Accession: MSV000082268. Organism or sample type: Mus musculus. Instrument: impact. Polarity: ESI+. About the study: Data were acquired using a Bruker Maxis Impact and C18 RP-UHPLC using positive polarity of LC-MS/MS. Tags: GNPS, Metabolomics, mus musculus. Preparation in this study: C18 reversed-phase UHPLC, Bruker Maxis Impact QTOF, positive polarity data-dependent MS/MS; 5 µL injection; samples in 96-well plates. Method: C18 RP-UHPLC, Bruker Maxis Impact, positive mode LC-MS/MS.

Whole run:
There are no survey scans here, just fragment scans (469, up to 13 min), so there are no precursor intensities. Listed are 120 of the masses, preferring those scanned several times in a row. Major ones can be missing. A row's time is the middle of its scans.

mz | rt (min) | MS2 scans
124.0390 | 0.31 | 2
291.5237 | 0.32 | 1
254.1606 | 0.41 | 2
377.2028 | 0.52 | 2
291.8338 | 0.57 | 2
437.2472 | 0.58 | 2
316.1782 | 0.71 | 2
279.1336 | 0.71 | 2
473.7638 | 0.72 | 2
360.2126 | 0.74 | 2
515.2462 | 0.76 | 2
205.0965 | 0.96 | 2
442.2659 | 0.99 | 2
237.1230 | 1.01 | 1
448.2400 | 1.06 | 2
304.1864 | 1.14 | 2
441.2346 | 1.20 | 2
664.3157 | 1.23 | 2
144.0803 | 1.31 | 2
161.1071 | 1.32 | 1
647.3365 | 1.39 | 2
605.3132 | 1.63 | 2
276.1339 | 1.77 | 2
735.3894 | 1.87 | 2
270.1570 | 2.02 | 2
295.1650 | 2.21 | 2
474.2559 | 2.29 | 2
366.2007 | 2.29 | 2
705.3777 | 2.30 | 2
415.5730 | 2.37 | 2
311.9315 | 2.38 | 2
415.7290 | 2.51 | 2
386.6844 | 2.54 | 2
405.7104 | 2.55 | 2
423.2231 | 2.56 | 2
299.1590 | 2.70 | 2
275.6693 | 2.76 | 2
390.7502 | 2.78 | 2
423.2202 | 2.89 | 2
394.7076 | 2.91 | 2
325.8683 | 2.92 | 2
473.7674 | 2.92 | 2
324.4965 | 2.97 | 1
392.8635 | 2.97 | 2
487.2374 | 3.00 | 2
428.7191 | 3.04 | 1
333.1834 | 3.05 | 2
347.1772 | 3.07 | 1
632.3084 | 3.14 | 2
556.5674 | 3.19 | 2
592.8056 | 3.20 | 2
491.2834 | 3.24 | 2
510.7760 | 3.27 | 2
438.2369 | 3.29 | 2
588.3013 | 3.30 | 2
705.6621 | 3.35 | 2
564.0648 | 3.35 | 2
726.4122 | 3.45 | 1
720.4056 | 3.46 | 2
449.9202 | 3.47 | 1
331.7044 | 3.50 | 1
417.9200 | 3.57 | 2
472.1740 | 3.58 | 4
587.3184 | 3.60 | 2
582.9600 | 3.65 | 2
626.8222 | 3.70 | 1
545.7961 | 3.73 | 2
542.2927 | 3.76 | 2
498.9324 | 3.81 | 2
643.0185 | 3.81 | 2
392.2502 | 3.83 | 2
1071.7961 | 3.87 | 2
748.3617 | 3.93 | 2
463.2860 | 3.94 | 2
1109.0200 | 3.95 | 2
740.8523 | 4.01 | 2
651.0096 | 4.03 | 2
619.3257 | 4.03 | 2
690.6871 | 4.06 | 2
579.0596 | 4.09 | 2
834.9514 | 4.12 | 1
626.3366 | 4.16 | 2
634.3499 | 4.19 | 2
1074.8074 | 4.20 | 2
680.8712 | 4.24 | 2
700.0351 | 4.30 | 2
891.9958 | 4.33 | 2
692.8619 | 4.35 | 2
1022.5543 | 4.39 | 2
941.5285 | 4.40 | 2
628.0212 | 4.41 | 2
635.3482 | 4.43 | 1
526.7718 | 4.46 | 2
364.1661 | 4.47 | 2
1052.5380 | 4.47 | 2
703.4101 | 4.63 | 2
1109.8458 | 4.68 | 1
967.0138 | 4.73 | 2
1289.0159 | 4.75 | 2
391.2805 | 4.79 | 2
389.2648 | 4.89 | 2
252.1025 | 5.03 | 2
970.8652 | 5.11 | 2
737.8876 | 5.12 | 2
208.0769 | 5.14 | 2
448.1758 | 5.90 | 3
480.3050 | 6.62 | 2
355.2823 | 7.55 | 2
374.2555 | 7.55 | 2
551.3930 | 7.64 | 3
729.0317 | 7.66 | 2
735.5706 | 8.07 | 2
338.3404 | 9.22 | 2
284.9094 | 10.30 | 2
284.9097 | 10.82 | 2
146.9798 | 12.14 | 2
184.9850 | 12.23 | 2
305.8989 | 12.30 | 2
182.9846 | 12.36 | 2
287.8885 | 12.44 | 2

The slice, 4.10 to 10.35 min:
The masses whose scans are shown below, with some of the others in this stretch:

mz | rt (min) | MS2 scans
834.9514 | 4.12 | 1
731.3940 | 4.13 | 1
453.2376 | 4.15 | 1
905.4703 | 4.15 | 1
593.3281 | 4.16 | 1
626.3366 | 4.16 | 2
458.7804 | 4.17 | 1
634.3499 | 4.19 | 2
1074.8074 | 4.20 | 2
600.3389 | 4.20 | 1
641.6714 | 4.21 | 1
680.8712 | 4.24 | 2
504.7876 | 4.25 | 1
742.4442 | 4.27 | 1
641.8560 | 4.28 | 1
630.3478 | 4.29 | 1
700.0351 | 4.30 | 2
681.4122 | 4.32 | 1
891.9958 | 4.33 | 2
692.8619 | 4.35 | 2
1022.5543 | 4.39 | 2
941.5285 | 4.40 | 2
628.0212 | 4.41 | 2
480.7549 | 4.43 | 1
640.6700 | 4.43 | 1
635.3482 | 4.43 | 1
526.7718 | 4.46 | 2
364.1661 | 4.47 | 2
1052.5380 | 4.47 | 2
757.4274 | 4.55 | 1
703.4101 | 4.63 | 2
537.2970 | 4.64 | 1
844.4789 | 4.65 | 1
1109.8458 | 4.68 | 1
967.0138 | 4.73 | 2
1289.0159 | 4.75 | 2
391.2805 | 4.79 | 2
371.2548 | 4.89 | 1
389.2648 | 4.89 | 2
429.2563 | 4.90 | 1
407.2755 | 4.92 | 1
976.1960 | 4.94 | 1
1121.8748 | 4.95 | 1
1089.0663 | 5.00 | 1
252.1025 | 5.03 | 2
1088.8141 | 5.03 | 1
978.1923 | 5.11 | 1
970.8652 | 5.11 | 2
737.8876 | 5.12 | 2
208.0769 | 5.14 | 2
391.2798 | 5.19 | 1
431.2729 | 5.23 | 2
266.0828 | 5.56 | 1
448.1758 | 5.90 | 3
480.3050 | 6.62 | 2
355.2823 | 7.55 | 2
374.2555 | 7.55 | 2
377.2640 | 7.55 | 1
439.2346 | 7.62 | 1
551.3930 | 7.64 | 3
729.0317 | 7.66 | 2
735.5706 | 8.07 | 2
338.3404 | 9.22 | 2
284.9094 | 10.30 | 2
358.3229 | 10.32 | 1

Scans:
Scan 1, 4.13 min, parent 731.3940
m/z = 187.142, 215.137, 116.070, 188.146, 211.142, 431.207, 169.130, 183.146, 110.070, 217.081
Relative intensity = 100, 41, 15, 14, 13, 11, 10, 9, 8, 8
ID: By mass alone: 116.070 C5H10NO2+. No formula scored well. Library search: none.

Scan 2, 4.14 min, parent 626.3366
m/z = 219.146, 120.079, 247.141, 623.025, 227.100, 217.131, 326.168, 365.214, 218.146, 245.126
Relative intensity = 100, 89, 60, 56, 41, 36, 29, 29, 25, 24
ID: No formula scored well. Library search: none.

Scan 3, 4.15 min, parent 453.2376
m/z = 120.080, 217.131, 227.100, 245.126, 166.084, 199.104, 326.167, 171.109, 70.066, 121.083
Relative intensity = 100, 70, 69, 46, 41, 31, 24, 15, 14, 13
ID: By mass alone: 70.066 C4H8N+. No formula scored well. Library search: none.

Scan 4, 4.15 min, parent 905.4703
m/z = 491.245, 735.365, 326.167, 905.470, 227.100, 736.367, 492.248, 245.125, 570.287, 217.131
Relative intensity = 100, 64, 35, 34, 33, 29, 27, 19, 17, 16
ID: [M+H]+ of C46H64N8O11; a weak lead is CC(NC(=O)C(NC(=O)C(N)Cc1ccccc1)C(C)C)C(=O)N1CCCC1C(=O)NC(Cc1ccccc1)C(=O)N1CCCC1C(=O)NC(CCC(=O)O)C(=O)NC(C(=O)O)C(C)C or something close to it. Estimated probability 0.56. Likely class: Carboxylic acids and derivatives. This scan alone may not settle the call.

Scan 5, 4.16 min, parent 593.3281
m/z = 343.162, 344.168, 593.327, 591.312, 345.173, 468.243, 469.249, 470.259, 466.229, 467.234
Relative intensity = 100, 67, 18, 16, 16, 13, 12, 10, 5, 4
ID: C33H45N4O6+; most likely C33H44N4O6 as [M+H]+. No structure assigned. Estimated probability 0.88. Likely class: Tetrapyrroles and derivatives.
Annotated peaks: m/z 593.327 C33H45N4O6+ (precursor); m/z 470.259 C26H36N3O5+ (loss of C7H9NO); m/z 469.249 C30H33N2O3+; m/z 468.243 C26H34N3O5+ (loss of C7H11NO); m/z 467.234 C30H31N2O3+; m/z 466.229 C26H32N3O5+ (loss of C7H13NO)
Chance of each structure for C33H44N4O6 [M+H]+: CCC1=C(C)C(=O)NC1CC1=NC(=Cc2[nH]c(CC3NC(=O)C(CC)C3C)c(C)c2CCC(=O)O)C(CCC(=O)O)=C1C (in silico), p=0.12; CCC=C(C)C(Cc1[nH]c(C=C2N=C(CC3NC(=O)C(C)=C3CC)C(C)=C2CCC(=O)O)c(CCC(=O)O)c1C)NC=O, p=0.04; something else, p=0.84

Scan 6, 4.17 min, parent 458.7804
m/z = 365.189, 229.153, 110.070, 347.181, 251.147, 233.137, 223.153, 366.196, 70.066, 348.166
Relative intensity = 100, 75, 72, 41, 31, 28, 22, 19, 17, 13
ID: By mass alone: 70.066 C4H8N+. Commonly read as 70.066 (proline immonium), though other structures fit. No formula scored well. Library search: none.

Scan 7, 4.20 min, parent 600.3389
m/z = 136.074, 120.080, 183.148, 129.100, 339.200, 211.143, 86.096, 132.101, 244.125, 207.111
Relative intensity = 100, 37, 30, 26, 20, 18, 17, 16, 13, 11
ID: By mass alone: 86.096 C5H12N+. Commonly read as 86.096 (leucine or isoleucine immonium), though other structures fit. No formula scored well. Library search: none.

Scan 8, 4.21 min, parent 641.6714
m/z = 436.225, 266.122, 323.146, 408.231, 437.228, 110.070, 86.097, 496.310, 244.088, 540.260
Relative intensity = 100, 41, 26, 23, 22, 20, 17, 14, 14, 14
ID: By mass alone: 86.097 C5H12N+. Commonly read as 86.097 (leucine or isoleucine immonium), though other structures fit. No formula scored well. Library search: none.

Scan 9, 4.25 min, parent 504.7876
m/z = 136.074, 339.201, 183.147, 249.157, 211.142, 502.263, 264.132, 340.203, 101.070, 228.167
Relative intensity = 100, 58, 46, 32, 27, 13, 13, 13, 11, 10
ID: By mass alone: 101.070 C4H9N2O+. No formula scored well. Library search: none.

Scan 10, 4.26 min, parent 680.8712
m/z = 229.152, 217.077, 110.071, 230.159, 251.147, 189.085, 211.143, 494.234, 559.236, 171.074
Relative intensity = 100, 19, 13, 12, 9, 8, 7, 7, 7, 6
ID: No formula scored well. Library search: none.

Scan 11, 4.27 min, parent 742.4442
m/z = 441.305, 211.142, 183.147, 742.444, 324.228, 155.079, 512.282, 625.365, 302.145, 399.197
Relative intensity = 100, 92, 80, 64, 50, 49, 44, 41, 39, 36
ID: [M+H]+ of C38H59N7O8; a weak lead is CCC(C)C(NC(=O)C1CCCN1C(=O)C(Cc1ccccc1)NC(=O)C1CCCN1C(=O)CN)C(=O)NC(CC(C)C)C(=O)NC(C(=O)O)C(C)C or something close to it. Estimated probability 0.52. Likely class: Polypeptides.
Annotated peaks: m/z 742.444 C38H60N7O8+ (precursor); m/z 211.142 C11H19N2O2+

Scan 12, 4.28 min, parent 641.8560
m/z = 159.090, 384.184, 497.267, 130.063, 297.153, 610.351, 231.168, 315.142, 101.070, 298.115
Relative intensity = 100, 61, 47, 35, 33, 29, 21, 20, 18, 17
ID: By mass alone: 101.070 C4H9N2O+. No formula scored well. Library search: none.

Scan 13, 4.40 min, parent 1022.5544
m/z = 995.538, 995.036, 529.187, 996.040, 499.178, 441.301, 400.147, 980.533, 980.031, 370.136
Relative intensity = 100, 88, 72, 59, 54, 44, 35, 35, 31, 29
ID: Mass differences fit HCN to 995.538. No formula scored well. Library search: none.

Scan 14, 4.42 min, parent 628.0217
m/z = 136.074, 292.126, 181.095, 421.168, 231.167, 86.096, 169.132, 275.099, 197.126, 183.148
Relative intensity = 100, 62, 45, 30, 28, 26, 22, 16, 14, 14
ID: By mass alone: 86.096 C5H12N+. Commonly read as 86.096 (leucine or isoleucine immonium), though other structures fit. No formula scored well. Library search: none.

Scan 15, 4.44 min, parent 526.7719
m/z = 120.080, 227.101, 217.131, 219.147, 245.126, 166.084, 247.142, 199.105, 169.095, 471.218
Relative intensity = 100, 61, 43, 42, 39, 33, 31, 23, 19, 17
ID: No formula scored well. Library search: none.

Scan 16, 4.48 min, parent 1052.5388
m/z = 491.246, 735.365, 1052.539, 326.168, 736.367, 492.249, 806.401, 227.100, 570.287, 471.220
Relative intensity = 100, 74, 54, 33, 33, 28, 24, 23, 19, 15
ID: [M+H]+ of C55H73N9O12; a weak lead is CC(NC(=O)C(NC(=O)C(N)Cc1ccccc1)C(C)C)C(=O)N1CCCC1C(=O)NC(Cc1ccccc1)C(=O)N1CCCC1C(=O)NC(CCC(=O)O)C(=O)NC(C(=O)NC(Cc1ccccc1)C(=O)O)C(C)C or something close to it. Estimated probability 0.61. Likely class: Carboxylic acids and derivatives. This scan alone may not settle the call.

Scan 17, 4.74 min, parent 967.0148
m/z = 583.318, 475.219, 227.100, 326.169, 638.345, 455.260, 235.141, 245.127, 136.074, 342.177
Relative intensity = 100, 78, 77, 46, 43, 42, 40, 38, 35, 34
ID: No formula scored well. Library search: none.

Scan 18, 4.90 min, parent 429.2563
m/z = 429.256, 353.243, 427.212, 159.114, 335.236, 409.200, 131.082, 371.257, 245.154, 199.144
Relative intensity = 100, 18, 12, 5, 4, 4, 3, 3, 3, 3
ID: Best ion formula, uncertain: C24H38NaO5+. This scan alone may not settle the call. Estimated probability 0.81.
Annotated peaks: m/z 429.256 C24H38NaO5+ (precursor); m/z 245.154 C16H21O2+ (loss of C8H17NaO3)

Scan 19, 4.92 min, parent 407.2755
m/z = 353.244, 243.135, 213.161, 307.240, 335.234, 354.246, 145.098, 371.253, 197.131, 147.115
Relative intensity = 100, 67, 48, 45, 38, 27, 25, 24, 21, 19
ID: [M+H]+, C24H38O5, CC(CCC(=O)O)C1CCC2C3C(O)CC4CC(O)CCC4(C)C3CC(=O)C12C, 3-alpha-7-beta-12-keto [level 2]. Compound class: Steroids and steroid derivatives.
Annotated peaks: m/z 371.253 C24H35O3+ (loss of 2 H2O); m/z 353.244 C24H33O2+ (loss of 3 H2O); m/z 335.234 C24H31O+; m/z 307.240 C23H31+; m/z 213.161 C16H21+ (loss of C8H18O5); m/z 197.131 C15H17+; m/z 147.115 C11H15+

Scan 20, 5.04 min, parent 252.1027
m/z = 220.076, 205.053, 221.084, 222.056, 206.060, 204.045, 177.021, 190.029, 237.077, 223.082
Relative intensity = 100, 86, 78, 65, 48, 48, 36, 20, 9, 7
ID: Likely metal adduct ion. Estimated probability 0.63.

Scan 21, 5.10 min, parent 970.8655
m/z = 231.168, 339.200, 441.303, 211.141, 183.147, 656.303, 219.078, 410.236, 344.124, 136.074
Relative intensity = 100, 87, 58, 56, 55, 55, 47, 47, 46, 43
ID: No formula scored well. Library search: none.

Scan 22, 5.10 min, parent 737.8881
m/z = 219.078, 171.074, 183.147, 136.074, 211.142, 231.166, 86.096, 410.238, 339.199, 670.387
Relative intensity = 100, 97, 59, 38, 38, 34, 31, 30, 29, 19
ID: By mass alone: 86.096 C5H12N+. Commonly read as 86.096 (leucine or isoleucine immonium), though other structures fit. No formula scored well. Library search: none.

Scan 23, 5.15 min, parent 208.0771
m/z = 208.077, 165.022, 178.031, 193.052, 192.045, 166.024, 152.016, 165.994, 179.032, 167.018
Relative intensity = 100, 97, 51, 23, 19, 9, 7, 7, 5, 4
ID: C11H14NOS+; most likely C11H13NOS as [M+H]+. No structure assigned. This scan alone may not settle the call. Estimated probability 0.85.
Annotated peaks: m/z 208.077 C11H14NOS+ (precursor); m/z 192.045 C10H10NOS+ (loss of CH4); m/z 178.031 C9H8NOS+ (loss of C2H6); m/z 152.016 C7H6NOS+ (loss of C4H8)

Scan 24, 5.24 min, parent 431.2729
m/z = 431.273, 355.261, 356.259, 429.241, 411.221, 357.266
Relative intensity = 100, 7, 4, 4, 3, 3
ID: Composition C24H40NaO5+; not identified further. This scan alone may not settle the call. Estimated probability 0.93.
Annotated peaks: m/z 431.273 C24H40NaO5+ (precursor); m/z 357.266 C20H37O5+ (loss of C4H3Na)

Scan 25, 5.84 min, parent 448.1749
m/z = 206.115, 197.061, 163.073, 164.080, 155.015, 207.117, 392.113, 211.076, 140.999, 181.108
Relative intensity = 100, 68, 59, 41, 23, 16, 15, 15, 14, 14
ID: C23H30NO6S+; most likely C23H29NO6S as [M+H]+. No structure assigned. This scan alone may not settle the call. Estimated probability 0.72.
Annotated peaks: m/z 392.113 C19H22NO6S+ (loss of C4H8); m/z 206.115 C12H16NO2+; m/z 181.108 C7H17O5+; m/z 163.073 C10H11O2+; m/z 155.015 C7H7O2S+; m/z 140.999 C6H5O2S+

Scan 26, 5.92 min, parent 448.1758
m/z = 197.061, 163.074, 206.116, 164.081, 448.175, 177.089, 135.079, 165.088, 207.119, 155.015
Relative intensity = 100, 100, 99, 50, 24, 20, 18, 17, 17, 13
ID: C23H30NO6S+; most likely C23H29NO6S as [M+H]+. No structure assigned. This scan alone may not settle the call. Estimated probability 0.72.
Annotated peaks: m/z 448.175 C23H30NO6S+ (precursor); m/z 206.116 C12H16NO2+; m/z 177.089 C11H13O2+; m/z 163.074 C10H11O2+; m/z 155.015 C7H7O2S+; m/z 135.079 C9H11O+

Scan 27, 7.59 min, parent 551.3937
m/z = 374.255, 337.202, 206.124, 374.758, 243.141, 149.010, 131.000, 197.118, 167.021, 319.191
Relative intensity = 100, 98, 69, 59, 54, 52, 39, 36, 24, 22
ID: No formula scored well. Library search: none.

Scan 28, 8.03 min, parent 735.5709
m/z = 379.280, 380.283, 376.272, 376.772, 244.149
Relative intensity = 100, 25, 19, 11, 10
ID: Best ion formula, uncertain: C42H80NaO8+. This scan alone may not settle the call. Estimated probability 0.86.

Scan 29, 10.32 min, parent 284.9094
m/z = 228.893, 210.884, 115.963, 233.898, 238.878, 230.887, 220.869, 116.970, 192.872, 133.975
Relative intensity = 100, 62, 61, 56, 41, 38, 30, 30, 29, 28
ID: Likely inorganic or metal-containing ion. Estimated probability 0.80.

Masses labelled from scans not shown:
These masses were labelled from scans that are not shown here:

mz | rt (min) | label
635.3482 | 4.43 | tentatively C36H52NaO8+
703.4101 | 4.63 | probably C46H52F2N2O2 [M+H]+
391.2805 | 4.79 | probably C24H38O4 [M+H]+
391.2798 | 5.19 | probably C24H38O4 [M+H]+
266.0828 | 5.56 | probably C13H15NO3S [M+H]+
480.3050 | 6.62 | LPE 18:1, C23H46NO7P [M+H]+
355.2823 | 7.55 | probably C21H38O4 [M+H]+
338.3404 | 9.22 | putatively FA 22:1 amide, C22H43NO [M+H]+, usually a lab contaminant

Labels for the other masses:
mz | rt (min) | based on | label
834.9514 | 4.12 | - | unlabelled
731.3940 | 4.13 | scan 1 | unlabelled
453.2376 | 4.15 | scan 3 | unlabelled
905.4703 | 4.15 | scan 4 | tentatively CC(NC(=O)C(NC(=O)C(N)Cc1ccccc1)C(C)C)C(=O)N1CCCC1C(=O)NC(Cc1ccccc1)C(=O)N1CCCC1C(=O)NC(CCC(=O)O)C(=O)NC(C(=O)O)C(C)C or an isomer, C46H64N8O11 [M+H]+
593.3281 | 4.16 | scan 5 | probably C33H44N4O6 [M+H]+
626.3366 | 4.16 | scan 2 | unlabelled
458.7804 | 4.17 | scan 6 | unlabelled
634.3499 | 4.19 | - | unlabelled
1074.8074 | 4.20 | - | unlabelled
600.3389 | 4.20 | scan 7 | unlabelled
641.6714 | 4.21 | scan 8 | unlabelled
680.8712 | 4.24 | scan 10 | unlabelled
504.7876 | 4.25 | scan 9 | unlabelled
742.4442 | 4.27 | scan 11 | tentatively CCC(C)C(NC(=O)C1CCCN1C(=O)C(Cc1ccccc1)NC(=O)C1CCCN1C(=O)CN)C(=O)NC(CC(C)C)C(=O)NC(C(=O)O)C(C)C or an isomer, C38H59N7O8 [M+H]+
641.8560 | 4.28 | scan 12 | unlabelled
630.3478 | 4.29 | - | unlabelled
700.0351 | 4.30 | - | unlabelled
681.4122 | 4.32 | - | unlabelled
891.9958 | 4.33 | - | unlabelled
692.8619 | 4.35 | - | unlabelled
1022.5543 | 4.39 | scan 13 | unlabelled
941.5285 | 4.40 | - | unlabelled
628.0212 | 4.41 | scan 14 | unlabelled
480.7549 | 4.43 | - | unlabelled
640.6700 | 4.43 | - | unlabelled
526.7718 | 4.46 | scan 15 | unlabelled
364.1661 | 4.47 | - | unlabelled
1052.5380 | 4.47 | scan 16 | tentatively CC(NC(=O)C(NC(=O)C(N)Cc1ccccc1)C(C)C)C(=O)N1CCCC1C(=O)NC(Cc1ccccc1)C(=O)N1CCCC1C(=O)NC(CCC(=O)O)C(=O)NC(C(=O)NC(Cc1ccccc1)C(=O)O)C(C)C or an isomer, C55H73N9O12 [M+H]+
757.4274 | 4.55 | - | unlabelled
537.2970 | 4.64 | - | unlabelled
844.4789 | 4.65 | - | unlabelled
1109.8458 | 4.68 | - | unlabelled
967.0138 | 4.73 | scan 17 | unlabelled
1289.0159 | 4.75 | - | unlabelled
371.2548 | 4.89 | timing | probably [M+H-2H2O]+ of the molecule that gives 407.2755 (putatively 3-alpha-7-beta-12-keto)
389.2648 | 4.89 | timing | probably [M+H-H2O]+ of the molecule that gives 407.2755 (putatively 3-alpha-7-beta-12-keto)
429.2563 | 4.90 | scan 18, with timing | probably [M+Na]+ of the molecule that gives 407.2755 (putatively 3-alpha-7-beta-12-keto)
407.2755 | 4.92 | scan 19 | putatively 3-alpha-7-beta-12-keto, C24H38O5 [M+H]+
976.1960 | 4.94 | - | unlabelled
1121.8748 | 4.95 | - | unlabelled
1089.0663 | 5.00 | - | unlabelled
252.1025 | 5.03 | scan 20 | probably a metal adduct ion
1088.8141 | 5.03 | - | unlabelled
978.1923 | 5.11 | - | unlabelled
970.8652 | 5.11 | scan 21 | unlabelled
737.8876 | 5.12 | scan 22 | unlabelled
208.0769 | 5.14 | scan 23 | probably C11H13NOS [M+H]+
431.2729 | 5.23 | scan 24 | probably C24H40NaO5+
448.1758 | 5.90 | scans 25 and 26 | probably C23H29NO6S [M+H]+
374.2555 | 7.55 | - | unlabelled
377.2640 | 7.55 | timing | probably [M+Na]+ of the molecule that gives 355.2823 (C21H38O4)
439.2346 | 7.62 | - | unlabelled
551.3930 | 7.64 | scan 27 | unlabelled
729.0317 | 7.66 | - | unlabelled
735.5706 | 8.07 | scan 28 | tentatively C42H80NaO8+
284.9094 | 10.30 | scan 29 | probably an inorganic or metal-containing ion
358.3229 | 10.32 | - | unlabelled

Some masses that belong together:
- At 4.92 min, 4 masses probably come from one molecule, putatively 3-alpha-7-beta-12-keto (C24H38O5): 407.2755 [M+H]+, 429.2563 [M+Na]+, 389.2648 [M+H-H2O]+ and 371.2548 [M+H-2H2O]+.
- At 7.55 min, 2 masses probably come from one molecule, C21H38O4: 355.2823 [M+H]+ and 377.2640 [M+Na]+.